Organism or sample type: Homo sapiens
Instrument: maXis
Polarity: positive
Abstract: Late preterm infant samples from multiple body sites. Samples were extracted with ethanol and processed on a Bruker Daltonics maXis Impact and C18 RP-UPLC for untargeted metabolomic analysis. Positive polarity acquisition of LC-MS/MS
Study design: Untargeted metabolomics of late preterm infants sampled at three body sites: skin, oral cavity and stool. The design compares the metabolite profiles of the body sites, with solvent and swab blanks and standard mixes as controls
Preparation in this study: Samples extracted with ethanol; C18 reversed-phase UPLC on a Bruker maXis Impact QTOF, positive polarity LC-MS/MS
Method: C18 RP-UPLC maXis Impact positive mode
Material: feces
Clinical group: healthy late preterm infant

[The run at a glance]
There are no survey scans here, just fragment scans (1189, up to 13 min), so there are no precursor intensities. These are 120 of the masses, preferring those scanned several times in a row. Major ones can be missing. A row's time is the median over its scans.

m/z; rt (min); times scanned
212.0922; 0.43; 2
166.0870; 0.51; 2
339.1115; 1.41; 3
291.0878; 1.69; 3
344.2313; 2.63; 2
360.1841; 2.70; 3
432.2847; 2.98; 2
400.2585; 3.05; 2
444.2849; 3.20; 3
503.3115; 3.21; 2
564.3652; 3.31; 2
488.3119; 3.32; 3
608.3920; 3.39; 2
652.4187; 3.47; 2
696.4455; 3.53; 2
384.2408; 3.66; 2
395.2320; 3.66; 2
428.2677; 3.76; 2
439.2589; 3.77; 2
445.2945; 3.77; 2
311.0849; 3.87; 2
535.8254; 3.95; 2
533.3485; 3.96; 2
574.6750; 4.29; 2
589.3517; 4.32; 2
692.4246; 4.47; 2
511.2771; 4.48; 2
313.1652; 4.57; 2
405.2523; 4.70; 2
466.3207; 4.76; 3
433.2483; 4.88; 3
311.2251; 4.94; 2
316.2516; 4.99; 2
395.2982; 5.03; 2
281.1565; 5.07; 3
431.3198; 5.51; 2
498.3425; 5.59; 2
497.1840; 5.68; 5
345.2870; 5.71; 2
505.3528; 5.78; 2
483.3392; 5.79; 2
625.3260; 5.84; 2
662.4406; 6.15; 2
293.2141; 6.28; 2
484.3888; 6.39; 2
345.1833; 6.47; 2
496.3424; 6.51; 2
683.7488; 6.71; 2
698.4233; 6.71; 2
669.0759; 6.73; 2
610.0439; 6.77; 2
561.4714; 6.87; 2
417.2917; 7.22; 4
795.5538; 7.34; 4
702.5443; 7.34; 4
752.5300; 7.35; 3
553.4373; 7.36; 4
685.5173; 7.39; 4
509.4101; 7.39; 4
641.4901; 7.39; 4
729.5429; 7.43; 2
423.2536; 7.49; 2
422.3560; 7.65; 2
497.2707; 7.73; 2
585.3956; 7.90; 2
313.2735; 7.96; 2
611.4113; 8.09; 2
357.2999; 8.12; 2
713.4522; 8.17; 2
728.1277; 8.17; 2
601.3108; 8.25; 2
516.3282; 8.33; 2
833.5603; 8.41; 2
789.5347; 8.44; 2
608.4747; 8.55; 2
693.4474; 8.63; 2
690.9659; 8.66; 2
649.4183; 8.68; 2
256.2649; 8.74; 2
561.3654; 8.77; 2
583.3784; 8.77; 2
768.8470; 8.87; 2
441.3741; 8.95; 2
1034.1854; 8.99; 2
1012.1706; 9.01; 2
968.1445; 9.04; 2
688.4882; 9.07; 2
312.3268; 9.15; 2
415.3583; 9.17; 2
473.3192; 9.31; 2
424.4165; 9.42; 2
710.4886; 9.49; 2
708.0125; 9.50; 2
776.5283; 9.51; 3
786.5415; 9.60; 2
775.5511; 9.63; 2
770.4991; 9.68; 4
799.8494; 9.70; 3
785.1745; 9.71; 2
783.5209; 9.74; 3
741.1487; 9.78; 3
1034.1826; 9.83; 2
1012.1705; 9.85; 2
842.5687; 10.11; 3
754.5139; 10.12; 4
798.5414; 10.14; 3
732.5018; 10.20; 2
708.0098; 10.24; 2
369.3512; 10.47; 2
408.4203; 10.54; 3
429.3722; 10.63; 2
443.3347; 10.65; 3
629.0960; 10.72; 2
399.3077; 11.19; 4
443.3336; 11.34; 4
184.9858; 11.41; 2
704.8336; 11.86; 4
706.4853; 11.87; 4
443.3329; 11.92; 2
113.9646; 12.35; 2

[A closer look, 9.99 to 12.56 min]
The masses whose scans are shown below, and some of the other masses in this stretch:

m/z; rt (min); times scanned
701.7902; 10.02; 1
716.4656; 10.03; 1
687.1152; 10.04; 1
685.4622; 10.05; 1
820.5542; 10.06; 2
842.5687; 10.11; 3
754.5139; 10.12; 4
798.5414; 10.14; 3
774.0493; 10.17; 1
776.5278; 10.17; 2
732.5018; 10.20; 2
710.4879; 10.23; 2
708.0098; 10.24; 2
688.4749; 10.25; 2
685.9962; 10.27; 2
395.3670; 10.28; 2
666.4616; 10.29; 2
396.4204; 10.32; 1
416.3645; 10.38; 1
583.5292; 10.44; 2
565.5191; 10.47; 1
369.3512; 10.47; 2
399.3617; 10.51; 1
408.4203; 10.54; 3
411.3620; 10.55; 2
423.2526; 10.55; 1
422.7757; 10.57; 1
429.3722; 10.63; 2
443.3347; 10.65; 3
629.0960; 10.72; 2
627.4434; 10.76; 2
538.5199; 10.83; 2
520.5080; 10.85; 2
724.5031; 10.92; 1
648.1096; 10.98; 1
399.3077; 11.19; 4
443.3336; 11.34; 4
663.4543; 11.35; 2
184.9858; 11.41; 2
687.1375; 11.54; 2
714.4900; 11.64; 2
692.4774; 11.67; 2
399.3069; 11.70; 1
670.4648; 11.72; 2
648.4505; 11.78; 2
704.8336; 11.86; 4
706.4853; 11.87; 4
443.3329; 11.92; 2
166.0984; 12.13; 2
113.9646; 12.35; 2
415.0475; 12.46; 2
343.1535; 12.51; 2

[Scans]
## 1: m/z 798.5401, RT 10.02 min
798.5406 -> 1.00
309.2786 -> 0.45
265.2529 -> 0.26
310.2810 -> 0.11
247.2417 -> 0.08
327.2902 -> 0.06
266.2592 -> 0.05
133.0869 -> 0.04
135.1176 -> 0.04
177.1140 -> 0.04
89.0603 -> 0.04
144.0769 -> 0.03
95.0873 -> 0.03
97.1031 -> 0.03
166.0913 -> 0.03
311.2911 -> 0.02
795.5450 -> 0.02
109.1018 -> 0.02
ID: Fragments with one fitting formula: 97.1031 C7H13+, 95.0873 C7H11+, 89.0603 C4H9O2+. Formula: undetermined. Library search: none.

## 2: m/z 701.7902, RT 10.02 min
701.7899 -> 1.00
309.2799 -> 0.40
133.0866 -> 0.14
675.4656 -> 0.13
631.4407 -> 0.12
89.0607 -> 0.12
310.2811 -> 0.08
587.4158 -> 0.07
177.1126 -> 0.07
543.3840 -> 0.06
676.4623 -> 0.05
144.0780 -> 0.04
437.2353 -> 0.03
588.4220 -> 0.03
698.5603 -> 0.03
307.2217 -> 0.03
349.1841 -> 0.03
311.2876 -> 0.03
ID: Fragments with one fitting formula: 89.0607 C4H9O2+. Possible markers: 89.0607 (polyethylene glycol unit). Formula: undetermined. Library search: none.

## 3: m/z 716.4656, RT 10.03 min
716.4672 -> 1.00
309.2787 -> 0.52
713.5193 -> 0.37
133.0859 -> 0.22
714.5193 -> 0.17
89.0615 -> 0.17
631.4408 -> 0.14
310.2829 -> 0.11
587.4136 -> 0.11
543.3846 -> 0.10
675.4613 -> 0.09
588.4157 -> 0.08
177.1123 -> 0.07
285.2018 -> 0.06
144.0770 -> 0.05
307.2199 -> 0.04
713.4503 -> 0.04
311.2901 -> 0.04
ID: Tentatively CCCCCCCCC=CCCCCCCCCOCCOCCOCCOCCOCCOCCOCCOC(=O)CS(=O)(=O)O or a related isomer (C34H66O12S, [M+NH4]+).
Annotated peaks:
- 89.0615: C4H9O2+
- 309.2787: C20H37O2+
- 543.3846: C26H55O11+
- 587.4136: C32H59O9+
- 588.4157: C31H58NO9+
- 631.4408: C34H63O10+
- 716.4672: C34H70NO12S+ (precursor)

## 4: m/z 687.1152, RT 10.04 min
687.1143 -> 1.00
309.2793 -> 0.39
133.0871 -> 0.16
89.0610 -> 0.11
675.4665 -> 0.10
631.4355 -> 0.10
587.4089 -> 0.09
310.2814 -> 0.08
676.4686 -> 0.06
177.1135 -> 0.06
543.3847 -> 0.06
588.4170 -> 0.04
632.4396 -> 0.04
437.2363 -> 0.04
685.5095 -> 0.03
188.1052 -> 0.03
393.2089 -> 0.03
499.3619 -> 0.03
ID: Fragments with one fitting formula: 89.0610 C4H9O2+. Possible markers: 89.0610 (polyethylene glycol unit). Formula: undetermined. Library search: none.

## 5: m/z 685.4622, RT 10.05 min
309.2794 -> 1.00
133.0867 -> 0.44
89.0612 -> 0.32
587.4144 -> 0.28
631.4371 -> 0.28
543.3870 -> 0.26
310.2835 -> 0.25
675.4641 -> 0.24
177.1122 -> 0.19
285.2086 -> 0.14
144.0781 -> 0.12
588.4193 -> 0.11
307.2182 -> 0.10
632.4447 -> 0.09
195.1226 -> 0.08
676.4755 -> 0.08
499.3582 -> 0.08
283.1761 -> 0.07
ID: Neutral losses: 3 H2O to 631.4371. Fragments with one fitting formula: 89.0612 C4H9O2+. Possible markers: 89.0612 (polyethylene glycol unit). Formula: undetermined. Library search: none.

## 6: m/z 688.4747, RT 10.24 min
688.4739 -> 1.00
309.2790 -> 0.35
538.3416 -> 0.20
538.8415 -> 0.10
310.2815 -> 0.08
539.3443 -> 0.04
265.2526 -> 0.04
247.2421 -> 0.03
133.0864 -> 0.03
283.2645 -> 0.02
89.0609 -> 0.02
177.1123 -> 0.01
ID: Candidate ion formulas, none certain: C40H67NO6P+, score 0.09. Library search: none.

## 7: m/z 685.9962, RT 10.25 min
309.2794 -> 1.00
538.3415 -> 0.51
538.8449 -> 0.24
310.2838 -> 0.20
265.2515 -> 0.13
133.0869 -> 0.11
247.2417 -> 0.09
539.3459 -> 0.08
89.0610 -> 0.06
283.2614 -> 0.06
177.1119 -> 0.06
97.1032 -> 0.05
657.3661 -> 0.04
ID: Fragments with one fitting formula: 97.1032 C7H13+, 89.0610 C4H9O2+. Formula: undetermined. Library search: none.

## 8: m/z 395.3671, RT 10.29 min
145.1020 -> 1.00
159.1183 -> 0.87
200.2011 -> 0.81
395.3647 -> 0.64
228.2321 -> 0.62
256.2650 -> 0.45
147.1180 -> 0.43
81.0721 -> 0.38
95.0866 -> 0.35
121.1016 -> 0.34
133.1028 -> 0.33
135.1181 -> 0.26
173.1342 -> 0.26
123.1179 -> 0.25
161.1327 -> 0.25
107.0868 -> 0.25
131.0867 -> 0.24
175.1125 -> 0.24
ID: Fragments with one fitting formula: 81.0721 C6H9+. Candidate ion formulas, none certain: C24H47N2O2+, score 0.22. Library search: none.

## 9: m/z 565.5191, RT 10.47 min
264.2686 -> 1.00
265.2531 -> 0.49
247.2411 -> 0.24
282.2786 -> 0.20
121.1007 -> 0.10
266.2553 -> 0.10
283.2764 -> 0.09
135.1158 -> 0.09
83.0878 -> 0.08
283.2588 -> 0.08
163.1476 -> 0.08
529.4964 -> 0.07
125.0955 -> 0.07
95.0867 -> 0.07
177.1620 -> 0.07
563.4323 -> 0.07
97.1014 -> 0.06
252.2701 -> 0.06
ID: Composition C36H69O4+; not identified further. Another ion of the same compound would help confirm this. Much of the strong signal is not assigned to this ion.

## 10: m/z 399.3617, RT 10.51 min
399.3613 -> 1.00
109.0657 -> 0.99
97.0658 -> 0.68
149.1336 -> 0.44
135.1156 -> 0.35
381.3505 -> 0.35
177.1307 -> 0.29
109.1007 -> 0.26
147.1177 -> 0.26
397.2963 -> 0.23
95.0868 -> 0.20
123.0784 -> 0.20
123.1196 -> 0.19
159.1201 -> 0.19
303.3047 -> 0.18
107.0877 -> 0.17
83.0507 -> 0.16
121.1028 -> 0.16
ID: Tentatively campest-4-en-3-one, CC(C)C(C)CCC(C)C1CCC2C3CCC4=CC(=O)CCC4(C)C3CCC12C (C28H46O, [M+H]+). Likely class: Steroids and steroid derivatives.
Possible structures for C28H46O [M+H]+ (probability):
- campest-4-en-3-one, CC(C)C(C)CCC(C)C1CCC2C3CCC4=CC(=O)CCC4(C)C3CCC12C (0.65)
- CCC(C)CCCC(C)C1CCC2C3CCC4=CC(=O)CCC4(C)C3CCC12C (0.03)
- other (0.32)
Annotated peaks:
- 83.0507: C5H7O+
- 95.0868: C7H11+
- 97.0658: C6H9O+
- 107.0877: C8H11+
- 109.0657: C7H9O+
- 109.1007: C8H13+
- 121.1028: C9H13+
- 123.1196: C9H15+
- 147.1177: C11H15+
- 149.1336: C11H17+
- 159.1201: C12H15+
- 177.1307: C12H17O+
- 303.3047: C22H39+ (C6H8O lost)
- 381.3505: C28H45+ (H2O lost)
- 399.3613: C28H47O+ (precursor)

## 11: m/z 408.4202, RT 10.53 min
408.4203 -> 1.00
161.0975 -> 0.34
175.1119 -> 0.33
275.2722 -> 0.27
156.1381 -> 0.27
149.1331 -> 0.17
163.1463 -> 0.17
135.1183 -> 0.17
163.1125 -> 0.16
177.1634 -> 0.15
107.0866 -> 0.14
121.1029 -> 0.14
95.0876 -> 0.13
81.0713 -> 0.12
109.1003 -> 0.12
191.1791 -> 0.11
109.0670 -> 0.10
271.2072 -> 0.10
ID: Best ion formula, uncertain: C27H54NO+. A better scan would help confirm this.

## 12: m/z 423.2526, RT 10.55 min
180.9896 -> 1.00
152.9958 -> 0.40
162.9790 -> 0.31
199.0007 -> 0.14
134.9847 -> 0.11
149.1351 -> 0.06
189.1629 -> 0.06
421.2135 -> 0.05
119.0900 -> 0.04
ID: Tentatively dibutyl 2-dibutoxyphosphorylbutanedioate, CCCCOC(=O)CC(C(=O)OCCCC)P(=O)(OCCCC)OCCCC (C20H39O7P, [M+H]+). A better scan would help confirm this.
Possible structures for C20H39O7P [M+H]+ (probability):
- dibutyl 2-dibutoxyphosphorylbutanedioate, CCCCOC(=O)CC(C(=O)OCCCC)P(=O)(OCCCC)OCCCC (0.56)
- other (0.44)
Annotated peaks:
- 134.9847: C3H4O4P+
- 149.1351: C11H17+
- 152.9958: C3H6O5P+
- 162.9790: C4H4O5P+
- 180.9896: C4H6O6P+
- 199.0007: C4H8O7P+

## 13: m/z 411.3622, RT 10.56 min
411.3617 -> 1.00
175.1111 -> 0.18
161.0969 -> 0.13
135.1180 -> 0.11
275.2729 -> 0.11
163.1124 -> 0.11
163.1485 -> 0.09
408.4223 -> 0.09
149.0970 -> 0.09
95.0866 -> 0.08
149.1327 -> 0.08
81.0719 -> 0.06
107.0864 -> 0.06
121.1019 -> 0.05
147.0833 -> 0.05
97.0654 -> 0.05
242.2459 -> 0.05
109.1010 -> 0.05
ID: Composition C29H47O+; not identified further. Likely class: Steroids and steroid derivatives.
Possible structures for C29H46O [M+H]+ (probability):
- Stigmasta-4,6-dien-3-one, CCC(CCC(C)C1CCC2C3C=CC4=CC(=O)CCC4(C)C3CCC12C)C(C)C (0.36)
- Stigmasta-3,5-dien-7-one, CCC(CCC(C)C1CCC2C3C(=O)C=C4C=CCCC4(C)C3CCC12C)C(C)C (0.06)
- other (0.58)
Annotated peaks:
- 81.0719: C6H9+
- 95.0866: C7H11+
- 97.0654: C6H9O+
- 107.0864: C8H11+
- 109.1010: C8H13+
- 121.1019: C9H13+
- 135.1180: C10H15+
- 147.0833: C10H11O+
- 149.0970: C10H13O+
- 149.1327: C11H17+
- 161.0969: C11H13O+
- 163.1124: C11H15O+
- 163.1485: C12H19+
- 275.2729: C20H35+
- 411.3617: C29H47O+ (precursor)

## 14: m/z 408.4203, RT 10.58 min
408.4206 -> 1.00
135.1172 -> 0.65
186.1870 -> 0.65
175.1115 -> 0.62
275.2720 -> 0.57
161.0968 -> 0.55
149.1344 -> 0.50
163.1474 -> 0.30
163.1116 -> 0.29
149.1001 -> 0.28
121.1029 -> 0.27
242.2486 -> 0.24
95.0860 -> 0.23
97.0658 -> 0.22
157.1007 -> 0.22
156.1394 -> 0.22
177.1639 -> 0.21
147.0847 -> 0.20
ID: Best ion formula, uncertain: C27H54NO+. A better scan would help confirm this.

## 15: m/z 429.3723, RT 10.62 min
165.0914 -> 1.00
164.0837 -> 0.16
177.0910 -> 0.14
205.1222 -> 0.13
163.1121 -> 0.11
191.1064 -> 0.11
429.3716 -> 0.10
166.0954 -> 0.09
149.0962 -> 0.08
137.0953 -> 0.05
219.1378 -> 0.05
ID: Likely formula C29H48O2 ([M+H]+, ion C29H49O2+). Likely class: Prenol lipids.
Annotated peaks:
- 149.0962: C10H13O+
- 163.1121: C11H15O+
- 165.0914: C10H13O2+
- 177.0910: C11H13O2+
- 191.1064: C12H15O2+
- 205.1222: C13H17O2+
- 219.1378: C14H19O2+
- 429.3716: C29H49O2+ (precursor)

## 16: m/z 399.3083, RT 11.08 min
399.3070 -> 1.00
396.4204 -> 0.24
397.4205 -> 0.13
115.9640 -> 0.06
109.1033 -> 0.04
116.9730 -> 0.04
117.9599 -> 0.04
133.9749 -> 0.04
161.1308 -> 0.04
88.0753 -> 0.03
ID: Fragments with one fitting formula: 109.1033 C8H13+, 88.0753 C4H10NO+. Formula: undetermined. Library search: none.

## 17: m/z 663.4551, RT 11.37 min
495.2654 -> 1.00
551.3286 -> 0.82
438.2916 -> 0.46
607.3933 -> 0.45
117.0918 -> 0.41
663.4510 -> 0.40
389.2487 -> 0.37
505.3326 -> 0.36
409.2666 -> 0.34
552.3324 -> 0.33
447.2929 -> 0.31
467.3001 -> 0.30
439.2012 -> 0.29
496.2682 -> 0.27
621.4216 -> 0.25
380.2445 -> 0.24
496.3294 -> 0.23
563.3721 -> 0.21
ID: Tentatively Tris(2,4-di-tert-butylphenyl)phosphate, CC(C)(C)c1ccc(OP(=O)(Oc2ccc(C(C)(C)C)cc2C(C)(C)C)Oc2ccc(C(C)(C)C)cc2C(C)(C)C)c(C(C)(C)C)c1 or a related isomer (C42H63O4P, [M+H]+).

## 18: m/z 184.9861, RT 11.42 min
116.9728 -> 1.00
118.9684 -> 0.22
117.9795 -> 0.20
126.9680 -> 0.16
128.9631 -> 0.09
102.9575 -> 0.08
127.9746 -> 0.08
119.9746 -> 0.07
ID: Likely inorganic or metal-containing ion.

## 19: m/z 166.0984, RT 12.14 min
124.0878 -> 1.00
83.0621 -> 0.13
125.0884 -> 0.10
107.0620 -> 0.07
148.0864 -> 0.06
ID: Likely formula C8H11N3O ([M+H]+, ion C8H12N3O+).
Possible structures for C8H11N3O [M+H]+ (probability):
- N-(2,5-dimethylpyrimidin-4-yl)acetamide, CC(=O)Nc1nc(C)ncc1C (in silico) (0.09)
- CC(=O)Nc1cnc(C)nc1C (in silico) (0.04)
- CC(=O)Nc1nc(C)cnc1C (in silico) (0.04)
- other (0.83)
Annotated peaks:
- 83.0621: C4H7N2+ (C4H5NO lost)
- 107.0620: C6H7N2+ (C2H5NO lost)
- 124.0878: C6H10N3+ (C2H2O lost)
- 148.0864: C8H10N3+ (H2O lost)

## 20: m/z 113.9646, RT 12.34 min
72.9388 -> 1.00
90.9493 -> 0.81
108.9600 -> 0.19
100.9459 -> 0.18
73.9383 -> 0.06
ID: Likely inorganic or metal-containing ion.

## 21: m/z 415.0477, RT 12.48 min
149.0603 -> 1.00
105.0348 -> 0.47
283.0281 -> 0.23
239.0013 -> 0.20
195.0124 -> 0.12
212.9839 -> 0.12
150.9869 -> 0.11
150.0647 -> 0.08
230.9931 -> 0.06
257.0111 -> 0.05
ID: Candidate ion formulas, none certain: C18H16NaO8S+, score 0.39. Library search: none.

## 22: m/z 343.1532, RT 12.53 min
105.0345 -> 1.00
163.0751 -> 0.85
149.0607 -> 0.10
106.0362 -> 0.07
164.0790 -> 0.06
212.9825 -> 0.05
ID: Tentatively Di(propylene glycol) dibenzoate, CC(COCC(C)OC(=O)c1ccccc1)OC(=O)c1ccccc1 (C20H22O5, [M+H]+). Likely class: Benzene and substituted derivatives.
Possible structures for C20H22O5 [M+H]+ (probability):
- Di(propylene glycol) dibenzoate, CC(COCC(C)OC(=O)c1ccccc1)OC(=O)c1ccccc1 (0.60)
- 2-(2-benzoyloxypropoxy)propyl benzoate, CC(COC(=O)c1ccccc1)OCC(C)OC(=O)c1ccccc1 (0.11)
- 3-(3-benzoyloxypropoxy)propyl benzoate, O=C(OCCCOCCCOC(=O)c1ccccc1)c1ccccc1 (0.10)
- 2-(1-benzoyloxypropan-2-yloxy)propyl benzoate, CC(COC(=O)c1ccccc1)OC(C)COC(=O)c1ccccc1 (0.09)
- other (0.10)
Annotated peaks:
- 105.0345: C7H5O+
- 149.0607: C9H9O2+
- 163.0751: C10H11O2+

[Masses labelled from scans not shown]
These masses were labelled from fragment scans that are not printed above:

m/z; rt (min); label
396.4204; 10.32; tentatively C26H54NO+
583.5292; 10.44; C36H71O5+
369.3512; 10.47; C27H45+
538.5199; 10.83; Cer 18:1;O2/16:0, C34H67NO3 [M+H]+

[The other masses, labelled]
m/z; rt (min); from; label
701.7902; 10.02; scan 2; unknown
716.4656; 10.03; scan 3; tentatively CCCCCCCCC=CCCCCCCCCOCCOCCOCCOCCOCCOCCOCCOC(=O)CS(=O)(=O)O or an isomer, C34H66O12S [M+NH4]+, usually a lab contaminant
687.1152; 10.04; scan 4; unknown
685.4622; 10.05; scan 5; unknown
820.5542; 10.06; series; likely an ethoxylated polymer, in a series with steps of C2H4O
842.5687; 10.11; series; likely an ethoxylated polymer, in a series with steps of C2H4O
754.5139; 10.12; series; likely an ethoxylated polymer, in a series with steps of C2H4O
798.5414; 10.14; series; likely an ethoxylated polymer, in a series with steps of C2H4O
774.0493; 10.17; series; likely an ethoxylated polymer, in a series with steps of C2H4O
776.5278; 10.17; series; likely an ethoxylated polymer, in a series with steps of C2H4O
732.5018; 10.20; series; likely an ethoxylated polymer, in a series with steps of C2H4O
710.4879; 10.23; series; likely an ethoxylated polymer, in a series with steps of C2H4O
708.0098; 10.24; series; likely an ethoxylated polymer, in a series with steps of C2H4O
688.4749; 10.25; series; likely an ethoxylated polymer, in a series with steps of C2H4O
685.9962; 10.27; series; likely an ethoxylated polymer, in a series with steps of C2H4O
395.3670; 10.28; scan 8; unknown
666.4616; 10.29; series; likely an ethoxylated polymer, in a series with steps of C2H4O
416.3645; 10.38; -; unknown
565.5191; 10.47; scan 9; probably C36H69O4+ (the spectrum may be mixed)
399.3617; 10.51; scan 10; tentatively campest-4-en-3-one, C28H46O [M+H]+
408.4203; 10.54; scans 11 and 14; tentatively C27H54NO+
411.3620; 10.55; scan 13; C29H47O+
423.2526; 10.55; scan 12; tentatively dibutyl 2-dibutoxyphosphorylbutanedioate, C20H39O7P [M+H]+, usually a lab contaminant
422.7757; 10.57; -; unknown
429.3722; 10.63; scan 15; probably C29H48O2 [M+H]+
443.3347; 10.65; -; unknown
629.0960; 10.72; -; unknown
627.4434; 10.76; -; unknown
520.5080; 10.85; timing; probably [M+H-H2O]+ of the molecule that gives 538.5199 (Cer 18:1;O2/16:0)
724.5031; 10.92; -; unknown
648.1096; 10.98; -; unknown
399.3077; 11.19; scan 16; unknown
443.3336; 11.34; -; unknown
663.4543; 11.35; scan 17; tentatively Tris(2,4-di-tert-butylphenyl)phosphate or an isomer, C42H63O4P [M+H]+, usually a lab contaminant
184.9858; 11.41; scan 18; probably an inorganic or metal-containing ion
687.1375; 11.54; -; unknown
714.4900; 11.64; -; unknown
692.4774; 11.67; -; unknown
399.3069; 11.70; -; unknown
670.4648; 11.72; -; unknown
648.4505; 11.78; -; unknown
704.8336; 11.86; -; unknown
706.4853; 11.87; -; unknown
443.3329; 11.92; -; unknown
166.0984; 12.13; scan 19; probably C8H11N3O [M+H]+
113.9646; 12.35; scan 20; probably an inorganic or metal-containing ion
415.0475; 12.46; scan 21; unknown
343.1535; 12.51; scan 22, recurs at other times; tentatively Di(propylene glycol) dibenzoate, C20H22O5 [M+H]+, usually a lab contaminant (perhaps background, or a peak's tail)

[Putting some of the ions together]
- At 10.83 min, 2 masses probably come from one molecule, Cer 18:1;O2/16:0 (C34H67NO3): 538.5199 [M+H]+ and 520.5080 [M+H-H2O]+.